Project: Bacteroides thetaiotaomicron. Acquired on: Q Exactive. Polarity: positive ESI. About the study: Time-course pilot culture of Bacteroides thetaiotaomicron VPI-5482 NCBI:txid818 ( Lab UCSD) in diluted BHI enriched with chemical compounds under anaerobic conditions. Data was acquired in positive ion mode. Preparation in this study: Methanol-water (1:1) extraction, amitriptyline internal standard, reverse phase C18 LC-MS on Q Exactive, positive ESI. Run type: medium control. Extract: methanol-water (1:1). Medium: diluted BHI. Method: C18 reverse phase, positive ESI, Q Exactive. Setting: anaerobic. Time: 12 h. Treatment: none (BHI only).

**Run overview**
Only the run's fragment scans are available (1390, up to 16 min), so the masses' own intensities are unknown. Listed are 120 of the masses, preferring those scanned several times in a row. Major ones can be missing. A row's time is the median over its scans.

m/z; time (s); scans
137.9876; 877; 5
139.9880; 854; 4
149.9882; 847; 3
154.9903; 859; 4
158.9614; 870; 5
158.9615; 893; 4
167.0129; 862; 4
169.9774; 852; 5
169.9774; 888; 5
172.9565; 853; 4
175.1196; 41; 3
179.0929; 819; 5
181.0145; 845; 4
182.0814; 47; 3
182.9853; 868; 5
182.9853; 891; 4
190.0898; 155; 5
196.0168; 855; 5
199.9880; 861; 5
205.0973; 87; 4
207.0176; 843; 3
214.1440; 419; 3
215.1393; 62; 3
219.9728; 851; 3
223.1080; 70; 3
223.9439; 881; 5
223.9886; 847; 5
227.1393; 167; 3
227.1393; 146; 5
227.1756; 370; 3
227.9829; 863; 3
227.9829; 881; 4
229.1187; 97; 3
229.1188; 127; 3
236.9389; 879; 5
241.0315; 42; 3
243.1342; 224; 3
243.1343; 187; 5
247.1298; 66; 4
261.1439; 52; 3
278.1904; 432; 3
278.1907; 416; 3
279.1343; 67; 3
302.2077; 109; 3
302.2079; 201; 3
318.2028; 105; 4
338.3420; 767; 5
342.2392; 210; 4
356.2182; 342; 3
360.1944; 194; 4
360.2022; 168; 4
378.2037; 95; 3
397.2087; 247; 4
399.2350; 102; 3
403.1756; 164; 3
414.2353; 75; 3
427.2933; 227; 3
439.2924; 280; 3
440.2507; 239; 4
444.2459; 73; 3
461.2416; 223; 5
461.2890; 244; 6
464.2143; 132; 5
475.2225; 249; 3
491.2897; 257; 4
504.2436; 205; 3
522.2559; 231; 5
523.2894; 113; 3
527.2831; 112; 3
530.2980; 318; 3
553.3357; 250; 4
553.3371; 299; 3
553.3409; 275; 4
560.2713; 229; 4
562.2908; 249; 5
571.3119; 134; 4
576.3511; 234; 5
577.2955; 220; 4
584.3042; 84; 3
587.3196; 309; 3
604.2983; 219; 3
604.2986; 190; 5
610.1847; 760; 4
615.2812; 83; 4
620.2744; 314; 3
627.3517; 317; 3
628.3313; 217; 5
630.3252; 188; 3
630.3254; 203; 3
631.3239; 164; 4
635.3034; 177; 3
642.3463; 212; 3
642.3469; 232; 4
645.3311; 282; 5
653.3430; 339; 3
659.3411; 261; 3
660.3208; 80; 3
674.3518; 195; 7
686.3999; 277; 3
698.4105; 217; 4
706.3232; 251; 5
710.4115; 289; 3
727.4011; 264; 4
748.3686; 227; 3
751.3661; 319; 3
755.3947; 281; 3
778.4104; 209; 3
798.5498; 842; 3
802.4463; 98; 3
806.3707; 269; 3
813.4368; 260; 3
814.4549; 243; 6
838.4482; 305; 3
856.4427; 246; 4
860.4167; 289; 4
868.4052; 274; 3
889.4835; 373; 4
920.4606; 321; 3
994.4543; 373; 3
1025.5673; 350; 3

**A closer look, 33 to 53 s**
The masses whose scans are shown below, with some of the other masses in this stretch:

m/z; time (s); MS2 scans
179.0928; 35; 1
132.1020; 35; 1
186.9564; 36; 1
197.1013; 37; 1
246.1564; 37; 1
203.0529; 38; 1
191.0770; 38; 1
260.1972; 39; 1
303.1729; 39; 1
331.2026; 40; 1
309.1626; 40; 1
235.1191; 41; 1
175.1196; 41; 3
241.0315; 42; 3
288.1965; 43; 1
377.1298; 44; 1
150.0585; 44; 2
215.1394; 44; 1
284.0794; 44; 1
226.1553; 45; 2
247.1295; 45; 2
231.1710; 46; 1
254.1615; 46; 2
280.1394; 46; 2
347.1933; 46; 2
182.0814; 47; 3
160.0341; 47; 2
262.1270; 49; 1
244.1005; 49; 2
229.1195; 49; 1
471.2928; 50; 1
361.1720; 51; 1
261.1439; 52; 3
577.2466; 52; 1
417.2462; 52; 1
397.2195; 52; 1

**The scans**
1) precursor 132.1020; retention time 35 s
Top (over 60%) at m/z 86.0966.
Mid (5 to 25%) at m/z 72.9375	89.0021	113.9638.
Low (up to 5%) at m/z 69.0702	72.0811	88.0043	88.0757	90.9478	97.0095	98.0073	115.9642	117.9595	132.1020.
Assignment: C6H14NO2+; most likely C6H13NO2 as [M+H]+. No structure assigned. Class: Carboxylic acids and derivatives.
Fragment ions: 86.0966: C5H12N+; 132.1020: precursor
Possible structures for C6H13NO2 [M+H]+ (probability): Leucine, CC(C)CC(N)C(=O)O 29%; Isoleucine, CCC(C)C(N)C(=O)O 12%; Norleucine, CCCCC(N)C(=O)O 5%; other 54%

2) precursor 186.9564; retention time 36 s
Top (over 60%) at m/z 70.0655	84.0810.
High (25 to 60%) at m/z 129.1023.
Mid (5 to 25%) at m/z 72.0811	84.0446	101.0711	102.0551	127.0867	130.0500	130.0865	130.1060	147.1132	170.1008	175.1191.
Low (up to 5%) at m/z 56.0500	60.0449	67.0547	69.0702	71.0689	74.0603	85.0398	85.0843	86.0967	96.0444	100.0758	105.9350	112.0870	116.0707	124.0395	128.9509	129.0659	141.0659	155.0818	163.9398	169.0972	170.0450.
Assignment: Reads as inorganic or metal-containing ion. This scan alone may not settle the call.

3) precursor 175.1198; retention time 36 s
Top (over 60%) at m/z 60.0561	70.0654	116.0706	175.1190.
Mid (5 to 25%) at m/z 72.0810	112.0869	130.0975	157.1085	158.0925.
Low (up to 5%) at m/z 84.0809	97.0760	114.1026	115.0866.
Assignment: Arginine, C6H14N4O2, [M+H]+, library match (level 2). SMILES N=C(N)NCCCC(N)C(=O)O.
Fragment ions: 70.0654: C4H8N+; 72.0810: C4H10N+; 112.0869: C5H10N3+; 114.1026: C5H12N3+; 115.0866: C5H11N2O+; 116.0706: C5H10NO2+ from *CCCC(N)C(=O)O; 130.0975: C5H12N3O+; 157.1085: C6H13N4O+; 158.0925: C6H12N3O2+; 175.1190: precursor

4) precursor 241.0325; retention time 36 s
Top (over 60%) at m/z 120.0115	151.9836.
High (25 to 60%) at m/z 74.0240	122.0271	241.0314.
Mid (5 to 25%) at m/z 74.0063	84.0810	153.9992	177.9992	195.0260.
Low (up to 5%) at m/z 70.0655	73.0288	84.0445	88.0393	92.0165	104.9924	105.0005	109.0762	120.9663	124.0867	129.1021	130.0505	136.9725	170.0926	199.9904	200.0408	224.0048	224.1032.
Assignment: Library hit: Cystine; C6H12N2O4S2; [M+H]+; NC(CSSCC(N)C(=O)O)C(=O)O. (Organic acids and derivatives > Carboxylic acids and derivatives).
Fragment ions: 73.0288: C3H5O2+; 74.0063: C2H4NS+; 74.0240: C2H4NO2+; 88.0393: C3H6NO2+; 92.0165: C2H6NOS+; 105.0005: C3H5O2S+; 120.0115: C3H6NO2S+; 122.0271: C3H8NO2S+; 136.9725: C3H5O2S2+; 151.9836: C3H6NO2S2+; 153.9992: C3H8NO2S2+; 177.9992: C5H8NO2S2+; 195.0260: C5H11N2O2S2+; 224.0048: C6H10NO4S2+; 241.0314: precursor

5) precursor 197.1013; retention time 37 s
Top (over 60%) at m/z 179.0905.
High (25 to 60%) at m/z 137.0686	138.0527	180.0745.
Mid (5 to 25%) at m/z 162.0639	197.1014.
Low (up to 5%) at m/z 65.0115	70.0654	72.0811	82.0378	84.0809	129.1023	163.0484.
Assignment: Elutes with scan 3, and together they fit one molecule, C6H14N4O2, as [M+H]+ there and [M+Na]+ here. [M+Na]+, C6H14N4O2, N=C(N)NCCCC(N)C(=O)O, Arginine [level 2].
Fragment ions: 137.0686: C5H10N2NaO+; 138.0527: C5H9NNaO2+; 179.0905: C6H12N4NaO+; 180.0745: C6H11N3NaO2+; 197.1014: precursor

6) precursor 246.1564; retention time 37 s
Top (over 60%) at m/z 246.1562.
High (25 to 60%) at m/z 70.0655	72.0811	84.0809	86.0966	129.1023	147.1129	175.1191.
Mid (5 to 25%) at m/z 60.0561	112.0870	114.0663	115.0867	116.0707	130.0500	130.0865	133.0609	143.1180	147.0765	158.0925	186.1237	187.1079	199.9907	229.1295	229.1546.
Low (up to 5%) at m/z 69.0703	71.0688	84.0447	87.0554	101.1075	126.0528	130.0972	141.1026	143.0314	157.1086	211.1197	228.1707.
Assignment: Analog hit: isoleucylarginine | CCC(C)C(N)C(=O)NC(CCCN=C(N)N)C(=O)O | [M+H]+ | delta -42.0470 | -C3H6. That gives C9H19N5O3 ([M+H]+). The link is tentative.
Fragment ions: 69.0703: C5H9+; 70.0655: C4H8N+; 72.0811: C4H10N+; 84.0447: C4H6NO+; 84.0809: C5H10N+; 86.0966: C5H12N+; 87.0554: C3H7N2O+; 112.0870: C5H10N3+; 114.0663: C4H8N3O+; 115.0867: C5H11N2O+; 116.0707: C5H10NO2+; 129.1023: C6H13N2O+; 130.0865: C6H12NO2+; 130.0972: C5H12N3O+; 141.1026: C7H13N2O+; 143.1180: C7H15N2O+; 147.1129: C6H15N2O2+; 157.1086: C6H13N4O+; 158.0925: C6H12N3O2+; 175.1191: C6H15N4O2+; 186.1237: C8H16N3O2+; 187.1079: C8H15N2O3+; 211.1197: C9H15N4O2+; 229.1295: C9H17N4O3+; 246.1562: precursor

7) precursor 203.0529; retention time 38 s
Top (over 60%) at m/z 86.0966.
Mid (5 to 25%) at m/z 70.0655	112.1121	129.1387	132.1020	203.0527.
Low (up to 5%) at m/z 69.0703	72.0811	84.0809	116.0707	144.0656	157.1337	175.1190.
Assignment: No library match. No formula scored well.

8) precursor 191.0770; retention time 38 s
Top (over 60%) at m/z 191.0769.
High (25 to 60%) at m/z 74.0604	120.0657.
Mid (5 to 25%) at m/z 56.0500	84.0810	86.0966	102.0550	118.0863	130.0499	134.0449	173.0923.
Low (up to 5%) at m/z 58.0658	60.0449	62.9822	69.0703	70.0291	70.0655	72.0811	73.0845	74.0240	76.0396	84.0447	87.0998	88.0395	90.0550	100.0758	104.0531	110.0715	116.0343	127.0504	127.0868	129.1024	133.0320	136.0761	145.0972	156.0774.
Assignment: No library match. Tentative formulas, best first: C5H11N4O4+, score 0.25. Low-mass fragments fit 130.0499 C5H8NO3+, 120.0657 C4H10NO3+, 118.0863 C5H12NO2+, 90.0550 C3H8NO2+, 88.0395 C3H6NO2+.

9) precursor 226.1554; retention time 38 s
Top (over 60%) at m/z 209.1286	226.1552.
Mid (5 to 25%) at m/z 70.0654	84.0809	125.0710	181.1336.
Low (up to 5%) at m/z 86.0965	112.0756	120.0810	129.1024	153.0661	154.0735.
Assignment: C11H20N3O2+; most likely C11H19N3O2 as [M+H]+. No structure assigned.
Fragment ions: 70.0654: C4H8N+; 84.0809: C5H10N+; 125.0710: C6H9N2O+; 181.1336: C10H17N2O+; 209.1286: C11H17N2O2+; 226.1552: precursor

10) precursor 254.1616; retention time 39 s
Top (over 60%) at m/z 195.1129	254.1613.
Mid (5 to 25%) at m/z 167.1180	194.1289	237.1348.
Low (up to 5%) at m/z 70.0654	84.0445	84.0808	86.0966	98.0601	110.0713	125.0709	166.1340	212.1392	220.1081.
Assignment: Tentatively Verpacamide A, NC(N)=NCCCC1NC(=O)C2CCCN2C1=O or a related isomer (C11H19N5O2, [M+H]+). Class: Carboxylic acids and derivatives.
Fragment ions: 167.1180: C9H15N2O+; 194.1289: C10H16N3O+; 195.1129: C10H15N2O2+; 237.1348: C11H17N4O2+; 254.1613: precursor

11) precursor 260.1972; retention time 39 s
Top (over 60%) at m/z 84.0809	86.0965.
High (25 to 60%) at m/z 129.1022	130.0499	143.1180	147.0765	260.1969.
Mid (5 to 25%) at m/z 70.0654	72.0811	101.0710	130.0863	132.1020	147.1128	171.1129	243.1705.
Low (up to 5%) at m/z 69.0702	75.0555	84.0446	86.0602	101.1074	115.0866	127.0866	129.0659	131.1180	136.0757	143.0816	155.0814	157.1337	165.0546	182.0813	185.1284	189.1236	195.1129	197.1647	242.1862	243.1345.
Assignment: C12H26N3O3+; most likely C12H25N3O3 as [M+H]+. No structure assigned. Class: Carboxylic acids and derivatives.
Fragment ions: 70.0654: C4H8N+; 72.0811: C4H10N+; 84.0446: C4H6NO+; 84.0809: C5H10N+; 86.0965: C5H12N+; 101.0710: C4H9N2O+; 101.1074: C5H13N2+; 129.1022: C6H13N2O+; 130.0499: C5H8NO3+; 130.0863: C6H12NO2+; 132.1020: C6H14NO2+; 143.1180: C7H15N2O+; 147.0765: C5H11N2O3+; 147.1128: C6H15N2O2+; 171.1129: C8H15N2O2+; 243.1705: C12H23N2O3+; 260.1969: precursor
Possible structures for C12H25N3O3 [M+H]+ (probability): Lysyl-Isoleucine, CCC(C)C(NC(=O)C(N)CCCCN)C(=O)O 9%; isoleucyl-lysine, CCC(C)C(N)C(=O)NC(CCCCN)C(=O)O 5%; H-Lys-Leu-OH, CC(C)CC(NC(=O)C(N)CCCCN)C(=O)O 5%; 6-amino-2-(2-aminohexanoylamino)hexanoic acid, CCCCC(N)C(=O)NC(CCCCN)C(=O)O 3%; other 78%

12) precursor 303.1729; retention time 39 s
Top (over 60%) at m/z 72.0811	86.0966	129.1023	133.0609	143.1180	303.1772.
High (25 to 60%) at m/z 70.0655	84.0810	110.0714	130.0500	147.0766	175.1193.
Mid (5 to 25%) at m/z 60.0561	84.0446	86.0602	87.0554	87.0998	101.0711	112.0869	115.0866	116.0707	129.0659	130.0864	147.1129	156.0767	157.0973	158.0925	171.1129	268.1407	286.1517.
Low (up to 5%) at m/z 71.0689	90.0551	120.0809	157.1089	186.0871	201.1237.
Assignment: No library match. Tentative formulas, best first: C14H27N2O3S+, score 0.09. Low-mass fragments fit 171.1129 C8H15N2O2+, 157.0973 C7H13N2O2+, 147.1129 C6H15N2O2+, 147.0766 C5H11N2O3+, 143.1180 C7H15N2O+, 130.0864 C6H12NO2+, 130.0500 C5H8NO3+, 129.1023 C6H13N2O+, 129.0659 C5H9N2O2+, 116.0707 C5H10NO2+, 115.0866 C5H11N2O+, 101.0711 C4H9N2O+, 87.0554 C3H7N2O+, 86.0966 C5H12N+, 86.0602 C4H8NO+, 84.0810 C5H10N+, 84.0446 C4H6NO+, 72.0811 C4H10N+, 70.0655 C4H8N+.

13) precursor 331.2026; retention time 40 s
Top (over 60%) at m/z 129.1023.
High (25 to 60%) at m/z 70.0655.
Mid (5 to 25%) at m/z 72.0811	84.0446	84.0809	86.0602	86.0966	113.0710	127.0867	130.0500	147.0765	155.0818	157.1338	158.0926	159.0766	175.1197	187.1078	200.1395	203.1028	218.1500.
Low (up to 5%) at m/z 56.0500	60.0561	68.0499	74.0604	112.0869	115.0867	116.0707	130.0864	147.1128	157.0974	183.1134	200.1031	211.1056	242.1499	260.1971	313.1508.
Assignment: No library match. Tentative formulas, best first: C19H27N2O3+, score 0.16. Low-mass fragments fit 159.0766 C6H11N2O3+, 157.1338 C8H17N2O+, 155.0818 C7H11N2O2+, 147.0765 C5H11N2O3+, 130.0500 C5H8NO3+, 129.1023 C6H13N2O+, 127.0867 C6H11N2O+, 113.0710 C5H9N2O+, 86.0966 C5H12N+, 86.0602 C4H8NO+, 84.0809 C5H10N+, 84.0446 C4H6NO+, 72.0811 C4H10N+, 70.0655 C4H8N+.

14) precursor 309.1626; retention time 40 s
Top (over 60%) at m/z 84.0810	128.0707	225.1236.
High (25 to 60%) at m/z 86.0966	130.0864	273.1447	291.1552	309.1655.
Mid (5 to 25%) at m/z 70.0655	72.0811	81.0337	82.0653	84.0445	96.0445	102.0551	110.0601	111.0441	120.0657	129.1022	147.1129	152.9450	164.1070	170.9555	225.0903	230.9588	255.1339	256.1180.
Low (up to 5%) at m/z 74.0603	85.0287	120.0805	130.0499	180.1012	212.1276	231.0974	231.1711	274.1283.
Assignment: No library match. No formula scored well. Low-mass fragments fit 164.1070 C10H14NO+, 147.1129 C6H15N2O2+, 130.0864 C6H12NO2+, 129.1022 C6H13N2O+, 128.0707 C6H10NO2+, 111.0441 C6H7O2+, 110.0601 C6H8NO+, 102.0551 C4H8NO2+, 96.0445 C5H6NO+, 86.0966 C5H12N+, 84.0810 C5H10N+, 84.0445 C4H6NO+, 82.0653 C5H8N+, 81.0337 C5H5O+, 72.0811 C4H10N+, 70.0655 C4H8N+.

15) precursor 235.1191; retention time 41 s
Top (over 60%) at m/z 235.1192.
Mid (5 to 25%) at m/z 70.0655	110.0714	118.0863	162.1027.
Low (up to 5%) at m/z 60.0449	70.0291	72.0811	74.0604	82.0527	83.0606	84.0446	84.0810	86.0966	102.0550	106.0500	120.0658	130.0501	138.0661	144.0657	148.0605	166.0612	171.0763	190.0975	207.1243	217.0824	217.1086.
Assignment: Formula C11H14N4O2, ion [M+H]+. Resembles Cyclo(his-pro) (O=C1NC(Cc2cnc[nH]2)C(=O)N2CCCC12) but not peak for peak; possibly an isomer. Belongs to Organic acids and derivatives / Carboxylic acids and derivatives.
Fragment ions: 70.0655: C4H8N+; 110.0714: C5H8N3+; 138.0661: C6H8N3O+; 162.1027: C9H12N3+; 166.0612: C7H8N3O2+; 190.0975: C10H12N3O+; 207.1243: C10H15N4O+; 217.1086: C11H13N4O+; 235.1192: precursor

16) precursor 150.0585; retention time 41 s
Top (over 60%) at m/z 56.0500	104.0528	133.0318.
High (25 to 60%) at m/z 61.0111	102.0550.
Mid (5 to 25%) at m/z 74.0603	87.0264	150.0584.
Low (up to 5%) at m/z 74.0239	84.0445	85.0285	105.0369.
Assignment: [M+H]+ of Methionine (C5H11NO2S); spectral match. CSCCC(N)C(=O)O. Compound class: Carboxylic acids and derivatives.
Fragment ions: 56.0500: C3H6N+; 61.0111: C2H5S+; 74.0239: C2H4NO2+; 74.0603: C3H8NO+; 84.0445: C4H6NO+; 85.0285: C4H5O2+; 87.0264: C4H7S+; 102.0550: C4H8NO2+; 104.0528: C4H10NS+; 105.0369: C4H9OS+; 133.0318: C5H9O2S+; 150.0584: precursor

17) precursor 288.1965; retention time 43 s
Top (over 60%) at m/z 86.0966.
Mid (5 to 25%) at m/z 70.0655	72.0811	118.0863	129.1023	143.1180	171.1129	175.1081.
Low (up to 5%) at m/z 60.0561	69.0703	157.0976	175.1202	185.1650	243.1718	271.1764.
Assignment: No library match. Tentative formulas, best first: C18H26NO2+, score 0.78. Top candidate: [M+H]+ of C18H25NO2. Assuming C18H26NO2+: assigned product ions: 118.0863 C5H12NO2+, 86.0966 C5H12N+, 72.0811 C4H10N+, 70.0655 C4H8N+, 69.0703 C5H9+.

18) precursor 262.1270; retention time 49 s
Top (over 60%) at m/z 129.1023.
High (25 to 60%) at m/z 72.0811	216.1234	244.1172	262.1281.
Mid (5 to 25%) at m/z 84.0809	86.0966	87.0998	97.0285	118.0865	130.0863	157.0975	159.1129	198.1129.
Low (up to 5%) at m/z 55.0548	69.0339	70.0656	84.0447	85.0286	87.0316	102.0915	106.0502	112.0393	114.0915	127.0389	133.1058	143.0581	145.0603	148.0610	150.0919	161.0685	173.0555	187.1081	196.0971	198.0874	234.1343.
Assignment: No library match. No formula scored well. Losses from the precursor: H2O to 244.1172. Low-mass fragments fit 159.1129 C7H15N2O2+, 157.0975 C7H13N2O2+, 130.0863 C6H12NO2+, 129.1023 C6H13N2O+, 118.0865 C5H12NO2+, 97.0285 C5H5O2+, 86.0966 C5H12N+, 84.0809 C5H10N+, 72.0811 C4H10N+.

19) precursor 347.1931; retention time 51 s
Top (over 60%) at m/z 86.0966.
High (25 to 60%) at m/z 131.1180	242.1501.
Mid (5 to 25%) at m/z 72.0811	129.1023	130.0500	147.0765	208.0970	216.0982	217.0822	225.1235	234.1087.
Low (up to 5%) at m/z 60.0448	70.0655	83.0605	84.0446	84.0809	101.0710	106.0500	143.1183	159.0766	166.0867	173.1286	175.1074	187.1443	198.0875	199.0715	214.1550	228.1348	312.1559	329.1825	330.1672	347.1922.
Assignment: Tentatively Ile-Gln-Ser, CCC(C)C(N)C(=O)NC(CCC(N)=O)C(=O)NC(CO)C(=O)O or a related isomer (C14H26N4O6, [M+H]+). Class: Polypeptides.
Fragment ions: 72.0811: C4H10N+; 86.0966: C5H12N+; 106.0500: C3H8NO3+; 129.1023: C6H13N2O+; 130.0500: C5H8NO3+; 131.1180: C6H15N2O+; 147.0765: C5H11N2O3+; 199.0715: C8H11N2O4+; 208.0970: C11H14NO3+; 216.0982: C8H14N3O4+; 217.0822: C8H13N2O5+; 225.1235: C11H17N2O3+; 234.1087: C8H16N3O5+; 242.1501: C11H20N3O3+; 347.1922: precursor
Possible structures for C14H26N4O6 [M+H]+ (probability): Ile-Gln-Ser, CCC(C)C(N)C(=O)NC(CCC(N)=O)C(=O)NC(CO)C(=O)O 20%; Leu-Gln-Ser, CC(C)CC(N)C(=O)NC(CCC(N)=O)C(=O)NC(CO)C(=O)O 12%; other 68%

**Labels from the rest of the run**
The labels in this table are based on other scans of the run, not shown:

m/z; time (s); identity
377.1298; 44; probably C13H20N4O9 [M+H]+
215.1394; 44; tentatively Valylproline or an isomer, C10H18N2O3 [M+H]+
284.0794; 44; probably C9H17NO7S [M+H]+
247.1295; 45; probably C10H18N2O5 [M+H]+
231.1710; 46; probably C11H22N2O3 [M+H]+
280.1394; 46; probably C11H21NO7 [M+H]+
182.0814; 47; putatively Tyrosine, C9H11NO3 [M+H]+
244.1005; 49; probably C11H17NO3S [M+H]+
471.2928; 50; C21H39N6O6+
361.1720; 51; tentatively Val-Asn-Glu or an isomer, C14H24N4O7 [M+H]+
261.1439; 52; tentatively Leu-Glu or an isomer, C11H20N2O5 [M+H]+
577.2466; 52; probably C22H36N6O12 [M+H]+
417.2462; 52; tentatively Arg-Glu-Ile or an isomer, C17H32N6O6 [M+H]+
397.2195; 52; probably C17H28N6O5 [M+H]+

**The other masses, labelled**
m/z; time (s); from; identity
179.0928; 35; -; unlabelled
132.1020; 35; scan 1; probably C6H13NO2 [M+H]+
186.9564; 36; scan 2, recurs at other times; probably an inorganic or metal-containing ion (perhaps background, or a peak's tail)
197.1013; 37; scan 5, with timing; probably [M+Na]+ of the molecule that gives 175.1196 (putatively Arginine)
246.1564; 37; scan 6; probably C9H19N5O3 [M+H]+
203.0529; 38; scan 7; unlabelled
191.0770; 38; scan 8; unlabelled
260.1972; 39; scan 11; probably C12H25N3O3 [M+H]+
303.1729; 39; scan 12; unlabelled
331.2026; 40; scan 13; unlabelled
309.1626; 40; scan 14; unlabelled
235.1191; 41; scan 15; tentatively Cyclo(his-pro) or an isomer, C11H14N4O2 [M+H]+
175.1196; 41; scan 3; putatively Arginine, C6H14N4O2 [M+H]+
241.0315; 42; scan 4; putatively Cystine, C6H12N2O4S2 [M+H]+
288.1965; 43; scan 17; unlabelled
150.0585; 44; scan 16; putatively Methionine, C5H11NO2S [M+H]+
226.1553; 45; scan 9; probably C11H19N3O2 [M+H]+
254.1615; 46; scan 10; tentatively Verpacamide A or an isomer, C11H19N5O2 [M+H]+
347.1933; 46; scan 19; tentatively Ile-Gln-Ser or an isomer, C14H26N4O6 [M+H]+
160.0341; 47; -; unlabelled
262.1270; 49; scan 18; unlabelled
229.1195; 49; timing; probably [M+H-H2O]+ of the molecule that gives 247.1295 (C10H18N2O5)

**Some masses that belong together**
- At 41 s, 2 masses probably come from one molecule, putatively Arginine (C6H14N4O2): 175.1196 [M+H]+ and 197.1013 [M+Na]+.
- At 45 s, 2 masses probably come from one molecule, C10H18N2O5: 247.1295 [M+H]+ and 229.1195 [M+H-H2O]+.